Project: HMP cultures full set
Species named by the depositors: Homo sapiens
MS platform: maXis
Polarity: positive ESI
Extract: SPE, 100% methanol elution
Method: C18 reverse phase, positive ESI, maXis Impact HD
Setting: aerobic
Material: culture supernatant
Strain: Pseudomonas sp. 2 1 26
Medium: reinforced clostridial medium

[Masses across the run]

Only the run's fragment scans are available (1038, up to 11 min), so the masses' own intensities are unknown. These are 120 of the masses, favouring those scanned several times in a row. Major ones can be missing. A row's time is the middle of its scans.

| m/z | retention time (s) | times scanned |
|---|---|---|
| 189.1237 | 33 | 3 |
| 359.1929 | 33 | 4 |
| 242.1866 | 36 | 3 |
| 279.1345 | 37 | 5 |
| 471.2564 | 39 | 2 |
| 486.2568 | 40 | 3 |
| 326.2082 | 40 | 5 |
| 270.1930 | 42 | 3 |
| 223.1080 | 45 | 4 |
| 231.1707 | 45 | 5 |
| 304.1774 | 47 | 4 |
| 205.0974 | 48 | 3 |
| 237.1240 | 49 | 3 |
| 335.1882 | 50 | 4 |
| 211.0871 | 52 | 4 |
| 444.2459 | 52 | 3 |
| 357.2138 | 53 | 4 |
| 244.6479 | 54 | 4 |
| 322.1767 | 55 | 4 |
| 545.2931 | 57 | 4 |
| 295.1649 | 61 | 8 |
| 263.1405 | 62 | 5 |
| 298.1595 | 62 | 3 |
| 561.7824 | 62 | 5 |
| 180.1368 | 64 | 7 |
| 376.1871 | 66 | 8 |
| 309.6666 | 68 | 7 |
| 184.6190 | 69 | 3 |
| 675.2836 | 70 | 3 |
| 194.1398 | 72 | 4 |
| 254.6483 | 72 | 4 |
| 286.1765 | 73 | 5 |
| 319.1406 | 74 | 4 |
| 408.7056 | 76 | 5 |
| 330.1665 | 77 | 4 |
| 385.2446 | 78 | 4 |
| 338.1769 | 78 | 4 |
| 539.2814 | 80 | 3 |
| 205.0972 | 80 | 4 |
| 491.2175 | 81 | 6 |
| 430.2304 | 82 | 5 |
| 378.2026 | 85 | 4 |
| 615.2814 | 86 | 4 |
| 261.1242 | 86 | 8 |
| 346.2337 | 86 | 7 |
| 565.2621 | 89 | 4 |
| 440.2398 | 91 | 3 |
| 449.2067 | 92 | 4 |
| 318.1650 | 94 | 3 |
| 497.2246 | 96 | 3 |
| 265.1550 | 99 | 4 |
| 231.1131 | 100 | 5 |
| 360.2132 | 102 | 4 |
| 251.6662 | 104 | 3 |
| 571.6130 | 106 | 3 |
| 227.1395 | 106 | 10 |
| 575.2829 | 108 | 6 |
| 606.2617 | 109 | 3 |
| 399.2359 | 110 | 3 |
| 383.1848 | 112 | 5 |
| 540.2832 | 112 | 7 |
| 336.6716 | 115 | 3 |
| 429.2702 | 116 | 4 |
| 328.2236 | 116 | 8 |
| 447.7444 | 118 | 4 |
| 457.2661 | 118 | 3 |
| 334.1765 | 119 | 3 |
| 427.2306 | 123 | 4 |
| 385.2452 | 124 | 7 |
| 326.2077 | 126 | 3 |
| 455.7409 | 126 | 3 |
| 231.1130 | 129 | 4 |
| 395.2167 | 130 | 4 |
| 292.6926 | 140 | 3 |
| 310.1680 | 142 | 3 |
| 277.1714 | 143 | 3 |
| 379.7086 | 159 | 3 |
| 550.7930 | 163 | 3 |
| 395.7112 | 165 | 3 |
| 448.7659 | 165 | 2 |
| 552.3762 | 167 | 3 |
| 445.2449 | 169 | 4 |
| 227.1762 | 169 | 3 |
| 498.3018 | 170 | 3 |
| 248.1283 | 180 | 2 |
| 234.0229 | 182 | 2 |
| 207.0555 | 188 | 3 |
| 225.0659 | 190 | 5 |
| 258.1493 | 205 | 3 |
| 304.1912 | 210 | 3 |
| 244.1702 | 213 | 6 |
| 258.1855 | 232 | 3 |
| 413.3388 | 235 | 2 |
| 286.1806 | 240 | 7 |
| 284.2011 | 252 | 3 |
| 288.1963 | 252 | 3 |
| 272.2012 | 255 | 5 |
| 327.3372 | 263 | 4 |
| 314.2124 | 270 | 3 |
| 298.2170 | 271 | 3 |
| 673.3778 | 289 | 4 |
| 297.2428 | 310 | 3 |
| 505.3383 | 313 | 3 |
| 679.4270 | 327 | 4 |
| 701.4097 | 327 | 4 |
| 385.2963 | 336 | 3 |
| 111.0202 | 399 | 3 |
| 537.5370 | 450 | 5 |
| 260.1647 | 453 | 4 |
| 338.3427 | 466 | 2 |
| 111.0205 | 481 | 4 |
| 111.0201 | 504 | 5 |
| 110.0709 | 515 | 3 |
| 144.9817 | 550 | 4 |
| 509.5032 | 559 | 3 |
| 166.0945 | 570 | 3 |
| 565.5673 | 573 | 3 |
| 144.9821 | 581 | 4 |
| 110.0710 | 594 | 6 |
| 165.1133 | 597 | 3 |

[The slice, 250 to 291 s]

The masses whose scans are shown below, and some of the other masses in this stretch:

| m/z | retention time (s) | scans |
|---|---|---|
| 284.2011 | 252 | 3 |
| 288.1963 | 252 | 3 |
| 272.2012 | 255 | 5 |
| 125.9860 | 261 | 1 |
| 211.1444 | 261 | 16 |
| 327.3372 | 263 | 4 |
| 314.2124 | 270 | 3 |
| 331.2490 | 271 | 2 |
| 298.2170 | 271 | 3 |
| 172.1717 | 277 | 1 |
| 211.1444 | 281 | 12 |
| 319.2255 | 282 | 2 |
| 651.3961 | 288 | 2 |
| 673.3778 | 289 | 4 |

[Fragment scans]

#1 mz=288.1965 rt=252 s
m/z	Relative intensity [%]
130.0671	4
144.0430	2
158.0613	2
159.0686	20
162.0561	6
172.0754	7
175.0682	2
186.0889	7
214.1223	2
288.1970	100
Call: Tentative composition C18H26NO2+. A better scan would help confirm this. (p = 0.90).
Peaks:
159.0686 = C10H9NO+•
172.0754 = C11H10NO+
214.1223 = C14H16NO+ loss of C4H10O
288.1970 = C18H26NO2+ precursor

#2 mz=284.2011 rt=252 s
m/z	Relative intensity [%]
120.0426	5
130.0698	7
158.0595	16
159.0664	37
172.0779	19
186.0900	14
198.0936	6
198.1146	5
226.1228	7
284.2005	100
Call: Tentative composition C19H26NO+.

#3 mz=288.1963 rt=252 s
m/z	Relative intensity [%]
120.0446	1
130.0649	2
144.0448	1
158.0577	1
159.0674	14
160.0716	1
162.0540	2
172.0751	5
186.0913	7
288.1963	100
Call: Ion formula C18H26NO2+; adduct and structure open. (p = 1.00). Likely class: Quinolines and derivatives.
Peaks:
120.0446 = C7H6NO+
130.0649 = C9H8N+
144.0448 = C9H6NO+
159.0674 = C10H9NO+•
162.0540 = C9H8NO2+
172.0751 = C11H10NO+
186.0913 = C12H12NO+
288.1963 = C18H26NO2+ precursor

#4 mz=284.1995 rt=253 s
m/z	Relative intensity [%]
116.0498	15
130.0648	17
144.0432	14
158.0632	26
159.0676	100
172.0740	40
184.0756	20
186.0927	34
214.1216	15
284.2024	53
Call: Fragments with one fitting formula: 130.0648 C9H8N+, 116.0498 C8H6N+. No confident formula. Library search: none.

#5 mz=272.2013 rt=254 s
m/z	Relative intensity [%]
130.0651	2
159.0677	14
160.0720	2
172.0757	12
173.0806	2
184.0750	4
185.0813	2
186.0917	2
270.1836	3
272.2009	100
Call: Tentatively 2-Nonylquinolin-4(1h)-One, CCCCCCCCCc1cc(=O)c2ccccc2[nH]1 (C18H25NO, [M+H]+). (p = 0.65). Likely class: Quinolines and derivatives.
Peaks:
130.0651 = C9H8N+
159.0677 = C10H9NO+•
172.0757 = C11H10NO+
186.0917 = C12H12NO+ loss of C6H14
272.2009 = C18H26NO+ precursor
Chance of each structure for C18H25NO [M+H]+:
2-Nonylquinolin-4(1h)-One, CCCCCCCCCc1cc(=O)c2ccccc2[nH]1 65%
3-methyl-2-octyl-1H-quinolin-4-one, CCCCCCCCc1[nH]c2ccccc2c(=O)c1C 4%
none of these 31%

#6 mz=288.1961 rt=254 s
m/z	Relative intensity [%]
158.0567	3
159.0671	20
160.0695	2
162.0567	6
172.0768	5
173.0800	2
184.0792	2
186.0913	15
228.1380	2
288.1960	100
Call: Ion formula C18H26NO2+; adduct and structure open. A better scan would help confirm this. (p = 0.95).
Peaks:
159.0671 = C10H9NO+•
186.0913 = C12H12NO+
228.1380 = C15H18NO+ loss of C3H8O
288.1960 = C18H26NO2+ precursor

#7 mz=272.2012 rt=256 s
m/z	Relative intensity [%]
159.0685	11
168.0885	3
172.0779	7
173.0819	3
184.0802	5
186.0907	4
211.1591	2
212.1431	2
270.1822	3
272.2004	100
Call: Ion C18H26NO+, likely [M+H]+ of C18H25NO; structure open.

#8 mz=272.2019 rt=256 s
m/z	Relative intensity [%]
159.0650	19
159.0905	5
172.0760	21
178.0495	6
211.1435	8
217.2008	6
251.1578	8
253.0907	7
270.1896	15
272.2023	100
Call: Ion formula C18H26NO+; adduct and structure open. A better scan would help confirm this.

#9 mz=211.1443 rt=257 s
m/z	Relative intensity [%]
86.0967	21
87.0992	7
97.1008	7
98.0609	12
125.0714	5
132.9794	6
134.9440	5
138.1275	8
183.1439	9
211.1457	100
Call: Fragments with one fitting formula: 138.1275 C9H16N+, 125.0714 C6H9N2O+, 97.1008 C7H13+, 86.0967 C5H12N+. No confident formula. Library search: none.

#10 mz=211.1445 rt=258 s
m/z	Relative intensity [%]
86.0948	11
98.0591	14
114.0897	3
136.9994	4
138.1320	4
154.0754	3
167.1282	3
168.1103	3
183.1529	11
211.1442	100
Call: [M+H]+ of C11H18N2O2; a weak lead is Cyclo(proline-leucine), CC(C)CC1NC(=O)C2CCCN2C1=O or something close to it.

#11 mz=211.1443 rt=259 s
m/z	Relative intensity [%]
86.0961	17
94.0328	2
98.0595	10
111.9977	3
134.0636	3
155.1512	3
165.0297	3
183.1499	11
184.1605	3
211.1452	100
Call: Ion formula C11H19N2O2+; adduct and structure open. (p = 0.95). Likely class: Carboxylic acids and derivatives.
Peaks:
86.0961 = C5H12N+
98.0595 = C5H8NO+
183.1499 = C10H19N2O+ loss of CO
211.1452 = C11H19N2O2+ precursor
Chance of each structure for C11H18N2O2 [M+H]+:
Cyclo(proline-leucine), CC(C)CC1NC(=O)C2CCCN2C1=O 8%
CCCCC1NC(=O)C2CCCN2C1=O 5%
none of these 87%

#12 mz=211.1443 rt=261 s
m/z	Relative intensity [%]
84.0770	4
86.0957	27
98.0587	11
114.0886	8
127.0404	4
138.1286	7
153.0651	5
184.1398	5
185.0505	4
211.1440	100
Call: Ion C11H19N2O2+, likely [M+H]+ of C11H18N2O2; structure open.

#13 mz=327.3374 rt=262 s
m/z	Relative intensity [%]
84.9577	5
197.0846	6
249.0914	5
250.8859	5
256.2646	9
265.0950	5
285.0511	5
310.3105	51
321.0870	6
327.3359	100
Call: Ion formula C20H43N2O+; adduct and structure open. (p = 0.91).
Peaks:
310.3105 = C20H40NO+ loss of NH3
327.3359 = C20H43N2O+ precursor
Chance of each structure for C20H42N2O [M+H]+:
N-(2-aminoethyl)octadecanamide, CCCCCCCCCCCCCCCCCC(=O)NCCN 15%
none of these 85%

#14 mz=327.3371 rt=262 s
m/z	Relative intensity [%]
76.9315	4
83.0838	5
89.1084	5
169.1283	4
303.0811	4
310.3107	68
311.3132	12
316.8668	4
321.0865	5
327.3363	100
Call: Ion C20H43N2O+, likely [M+H]+ of C20H42N2O; structure open. (p = 0.98).
Peaks:
310.3107 = C20H40NO+ loss of NH3
327.3363 = C20H43N2O+ precursor
Chance of each structure for C20H42N2O [M+H]+:
N-(2-aminoethyl)octadecanamide, CCCCCCCCCCCCCCCCCC(=O)NCCN 19%
palmitoylputrescine, CCCCCCCCCCCCCCCC(=O)NCCCCN 14%
4-amino-N-hexadecylbutanamide, CCCCCCCCCCCCCCCCNC(=O)CCCN 5%
none of these 62%

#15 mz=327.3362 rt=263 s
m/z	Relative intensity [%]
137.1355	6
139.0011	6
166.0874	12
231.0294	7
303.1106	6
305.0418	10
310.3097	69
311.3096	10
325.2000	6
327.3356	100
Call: Ion C20H43N2O+, likely [M+H]+ of C20H42N2O; structure open. A better scan would help confirm this. (p = 0.90).
Peaks:
310.3097 = C20H40NO+ loss of NH3
327.3356 = C20H43N2O+ precursor
Chance of each structure for C20H42N2O [M+H]+:
N-(2-aminoethyl)octadecanamide, CCCCCCCCCCCCCCCCCC(=O)NCCN 15%
palmitoylputrescine, CCCCCCCCCCCCCCCC(=O)NCCCCN 12%
4-amino-N-hexadecylbutanamide, CCCCCCCCCCCCCCCCNC(=O)CCCN 4%
none of these 69%

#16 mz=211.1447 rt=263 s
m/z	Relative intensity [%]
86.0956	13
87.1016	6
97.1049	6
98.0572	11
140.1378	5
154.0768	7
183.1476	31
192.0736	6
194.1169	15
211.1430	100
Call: Tentative composition C11H19N2O2+.

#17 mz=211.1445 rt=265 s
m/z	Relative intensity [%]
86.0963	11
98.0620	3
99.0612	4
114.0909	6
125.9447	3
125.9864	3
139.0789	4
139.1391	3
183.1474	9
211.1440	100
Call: [M+H]+ of C11H18N2O2; a weak lead is Cyclo(proline-leucine), CC(C)CC1NC(=O)C2CCCN2C1=O or something close to it.

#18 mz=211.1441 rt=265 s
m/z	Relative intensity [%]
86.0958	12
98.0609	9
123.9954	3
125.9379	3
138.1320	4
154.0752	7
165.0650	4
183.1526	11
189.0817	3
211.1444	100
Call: Ion formula C11H19N2O2+; adduct and structure open.

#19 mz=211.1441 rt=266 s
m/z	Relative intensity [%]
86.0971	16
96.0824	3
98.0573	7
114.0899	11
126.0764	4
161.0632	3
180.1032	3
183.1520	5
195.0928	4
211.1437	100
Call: Ion C11H19N2O2+, likely [M+H]+ of C11H18N2O2; structure open.

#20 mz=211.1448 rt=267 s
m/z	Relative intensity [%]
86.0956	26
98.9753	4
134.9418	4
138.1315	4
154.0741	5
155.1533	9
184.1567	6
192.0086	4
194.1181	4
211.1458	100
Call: Neutral losses: NH3 to 194.1181. No confident formula. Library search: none.

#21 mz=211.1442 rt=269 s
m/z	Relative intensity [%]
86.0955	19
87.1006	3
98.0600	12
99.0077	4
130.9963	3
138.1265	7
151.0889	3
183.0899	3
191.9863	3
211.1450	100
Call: Ion C11H19N2O2+, likely [M+H]+ of C11H18N2O2; structure open.

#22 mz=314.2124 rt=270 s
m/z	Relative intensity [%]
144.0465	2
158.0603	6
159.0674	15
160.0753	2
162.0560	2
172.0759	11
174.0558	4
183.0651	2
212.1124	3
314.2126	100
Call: Ion C20H28NO2+, likely [M+H]+ of C20H27NO2; structure open. A better scan would help confirm this. (p = 0.74).
Peaks:
158.0603 = C10H8NO+
159.0674 = C10H9NO+•
160.0753 = C10H10NO+
172.0759 = C11H10NO+
174.0558 = C10H8NO2+
314.2126 = C20H28NO2+ precursor

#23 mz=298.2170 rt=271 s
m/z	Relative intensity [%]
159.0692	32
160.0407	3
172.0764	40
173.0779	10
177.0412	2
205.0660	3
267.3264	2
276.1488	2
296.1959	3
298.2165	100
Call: Ion C20H28NO+, likely [M+H]+ of C20H27NO; structure open.

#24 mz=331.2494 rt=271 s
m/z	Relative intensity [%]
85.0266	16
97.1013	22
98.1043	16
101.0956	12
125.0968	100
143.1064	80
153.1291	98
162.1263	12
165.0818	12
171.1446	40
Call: Fragments with one fitting formula: 143.1064 C8H15O2+, 101.0956 C6H13O+, 97.1013 C7H13+. No confident formula. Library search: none.

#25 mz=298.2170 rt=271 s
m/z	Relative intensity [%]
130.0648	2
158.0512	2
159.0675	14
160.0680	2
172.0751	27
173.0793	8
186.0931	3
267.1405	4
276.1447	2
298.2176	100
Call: Ion C20H28NO+, likely [M+H]+ of C20H27NO; structure open. (p = 0.98).
Peaks:
130.0648 = C9H8N+
159.0675 = C10H9NO+•
172.0751 = C11H10NO+
298.2176 = C20H28NO+ precursor
Chance of each structure for C20H27NO [M+H]+:
2-[(Z)-undec-4-enyl]-1H-quinolin-4-one, CCCCCCC=CCCCc1cc(=O)c2ccccc2[nH]1 15%
2-[(Z)-dec-3-enyl]-1-methylquinolin-4-one, CCCCCCC=CCCc1cc(=O)c2ccccc2n1C 6%
3-ethyl-2-[(E)-non-2-enyl]-3H-quinolin-4-one, CCCCCCC=CCC1=Nc2ccccc2C(=O)C1CC 4%
none of these 75%

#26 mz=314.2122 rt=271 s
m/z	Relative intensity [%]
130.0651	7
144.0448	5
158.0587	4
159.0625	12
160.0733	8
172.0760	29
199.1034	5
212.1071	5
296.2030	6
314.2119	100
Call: Ion C20H28NO2+, likely [M+H]+ of C20H27NO2; structure open. (p = 0.80).
Peaks:
130.0651 = C9H8N+
144.0448 = C9H6NO+
172.0760 = C11H10NO+
212.1071 = C14H14NO+
314.2119 = C20H28NO2+ precursor

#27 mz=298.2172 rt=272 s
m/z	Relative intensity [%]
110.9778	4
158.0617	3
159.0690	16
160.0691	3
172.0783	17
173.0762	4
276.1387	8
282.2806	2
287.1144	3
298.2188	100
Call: No confident formula. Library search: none.

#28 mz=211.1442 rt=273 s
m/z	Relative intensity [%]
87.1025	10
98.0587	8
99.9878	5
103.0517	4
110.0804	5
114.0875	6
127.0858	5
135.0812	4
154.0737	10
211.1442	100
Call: Ion formula C11H19N2O2+; adduct and structure open.

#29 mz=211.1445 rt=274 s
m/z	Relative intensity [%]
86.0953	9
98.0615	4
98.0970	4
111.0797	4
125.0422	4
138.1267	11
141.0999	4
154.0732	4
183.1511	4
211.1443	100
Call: [M+H]+ of C11H18N2O2; a weak lead is Cyclo(proline-leucine), CC(C)CC1NC(=O)C2CCCN2C1=O or something close to it.

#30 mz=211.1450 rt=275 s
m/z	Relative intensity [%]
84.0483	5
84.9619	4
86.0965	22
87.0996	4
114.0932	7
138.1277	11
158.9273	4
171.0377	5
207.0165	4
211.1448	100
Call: Ion formula C11H19N2O2+; adduct and structure open. A better scan would help confirm this.

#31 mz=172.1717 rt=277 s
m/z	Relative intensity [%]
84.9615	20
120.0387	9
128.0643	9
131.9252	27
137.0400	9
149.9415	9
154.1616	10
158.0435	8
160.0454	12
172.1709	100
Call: Neutral losses: H2O to 154.1616. No confident formula. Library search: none.

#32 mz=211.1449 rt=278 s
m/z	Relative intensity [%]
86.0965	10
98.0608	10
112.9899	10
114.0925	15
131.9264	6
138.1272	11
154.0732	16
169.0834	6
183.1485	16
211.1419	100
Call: Fragments with one fitting formula: 138.1272 C9H16N+, 86.0965 C5H12N+. No confident formula. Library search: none.

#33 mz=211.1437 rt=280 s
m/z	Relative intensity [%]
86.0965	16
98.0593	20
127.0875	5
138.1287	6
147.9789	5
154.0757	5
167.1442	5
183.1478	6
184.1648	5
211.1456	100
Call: Neutral losses: CO to 183.1478. Fragments with one fitting formula: 86.0965 C5H12N+. No confident formula. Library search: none.

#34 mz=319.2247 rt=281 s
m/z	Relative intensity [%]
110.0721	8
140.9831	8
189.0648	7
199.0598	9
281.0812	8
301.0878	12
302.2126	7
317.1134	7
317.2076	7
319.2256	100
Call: Ion formula C18H32NaO3+; adduct and structure open. Another ion of the same compound would help confirm this.

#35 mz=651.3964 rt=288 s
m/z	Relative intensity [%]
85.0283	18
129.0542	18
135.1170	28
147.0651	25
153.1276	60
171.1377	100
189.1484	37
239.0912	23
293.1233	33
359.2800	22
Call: Ion C32H59O13+, likely [M+H]+ of C32H58O13; structure open. (p = 0.99). Likely class: Fatty Acyls.
Peaks:
85.0283 = C4H5O2+
129.0542 = C6H9O3+
135.1170 = C10H15+
147.0651 = C6H11O4+
153.1276 = C10H17O+
171.1377 = C10H19O2+
189.1484 = C10H21O3+
239.0912 = C12H15O5+
293.1233 = C12H21O8+
359.2800 = C20H39O5+
Chance of each structure for C32H58O13 [M+H]+:
Rha-Rha-C10-C10, CCCCCCCC(CC(=O)O)OC(=O)CC(CCCCCCC)OC1OC(C)C(O)C(O)C1OC1OC(C)C(O)C(O)C1O 49%
CCCCCCCC(CC(=O)O)OC(=O)CC(CCCCCCC)OC1OC(C)C(O)C(OC2OC(C)C(O)C(O)C2O)C1O 8%
none of these 43%

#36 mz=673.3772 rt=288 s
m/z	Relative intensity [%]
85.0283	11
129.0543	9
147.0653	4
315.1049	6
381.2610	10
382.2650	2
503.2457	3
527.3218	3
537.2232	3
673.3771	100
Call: Appears at about the same time as scan 35, and together they fit one molecule, C32H58O13, as [M+H]+ there and [M+Na]+ here. The ion is then C32H58NaO13+.
Peaks:
85.0283 = C4H5O2+
129.0543 = C6H9O3+
147.0653 = C6H11O4+
315.1049 = C12H20NaO8+
381.2610 = C20H38NaO5+
503.2457 = C22H40NaO11+
527.3218 = C28H47O9+
673.3771 = C32H58NaO13+ precursor
Chance of each structure for C32H58O13 [M+Na]+:
Rha-Rha-C10-C10, CCCCCCCC(CC(=O)O)OC(=O)CC(CCCCCCC)OC1OC(C)C(O)C(O)C1OC1OC(C)C(O)C(O)C1O 31%
CCCCCCCC(CC(=O)O)OC(=O)CC(CCCCCCC)OC1OC(C)C(O)C(OC2OC(C)C(O)C(O)C2O)C1O 6%
CCCCCC(C)C(CC(=O)O)OC(=O)CC(OC1OC(C)C(O)C(O)C1OC1OC(C)C(O)C(O)C1O)C(C)CCCCC 3%
none of these 60%

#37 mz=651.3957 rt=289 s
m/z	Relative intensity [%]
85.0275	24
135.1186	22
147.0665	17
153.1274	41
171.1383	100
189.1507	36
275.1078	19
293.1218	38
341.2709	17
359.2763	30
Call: Tentative composition C32H59O13+. Another ion of the same compound would help confirm this.

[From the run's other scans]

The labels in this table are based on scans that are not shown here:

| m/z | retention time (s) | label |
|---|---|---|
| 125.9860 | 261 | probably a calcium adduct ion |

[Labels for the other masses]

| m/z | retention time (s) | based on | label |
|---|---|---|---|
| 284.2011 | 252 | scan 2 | tentatively C19H26NO+ |
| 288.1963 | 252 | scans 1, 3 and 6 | tentatively C18H26NO2+ |
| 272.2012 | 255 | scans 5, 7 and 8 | tentatively 2-Nonylquinolin-4(1h)-One, C18H25NO [M+H]+ |
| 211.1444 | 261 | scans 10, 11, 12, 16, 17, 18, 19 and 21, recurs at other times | tentatively Cyclo(proline-leucine) or an isomer, C11H18N2O2 [M+H]+ (perhaps background, or a peak's tail) |
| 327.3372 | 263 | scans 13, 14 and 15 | probably C20H42N2O [M+H]+ |
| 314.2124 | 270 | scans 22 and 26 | probably C20H27NO2 [M+H]+ |
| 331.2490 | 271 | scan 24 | unknown |
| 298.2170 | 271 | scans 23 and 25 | probably C20H27NO [M+H]+ |
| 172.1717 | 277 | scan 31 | unknown |
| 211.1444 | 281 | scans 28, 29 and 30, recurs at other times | tentatively Cyclo(proline-leucine) or an isomer, C11H18N2O2 [M+H]+ (perhaps background, or a peak's tail) |
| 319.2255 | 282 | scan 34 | probably C18H32NaO3+ |
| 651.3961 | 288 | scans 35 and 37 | probably C32H58O13 [M+H]+ |
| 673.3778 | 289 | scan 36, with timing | probably [M+Na]+ of the molecule that gives 651.3961 (C32H58O13) |

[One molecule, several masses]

- At 288 s, 2 masses probably come from one molecule, C32H58O13: 651.3961 [M+H]+ and 673.3778 [M+Na]+.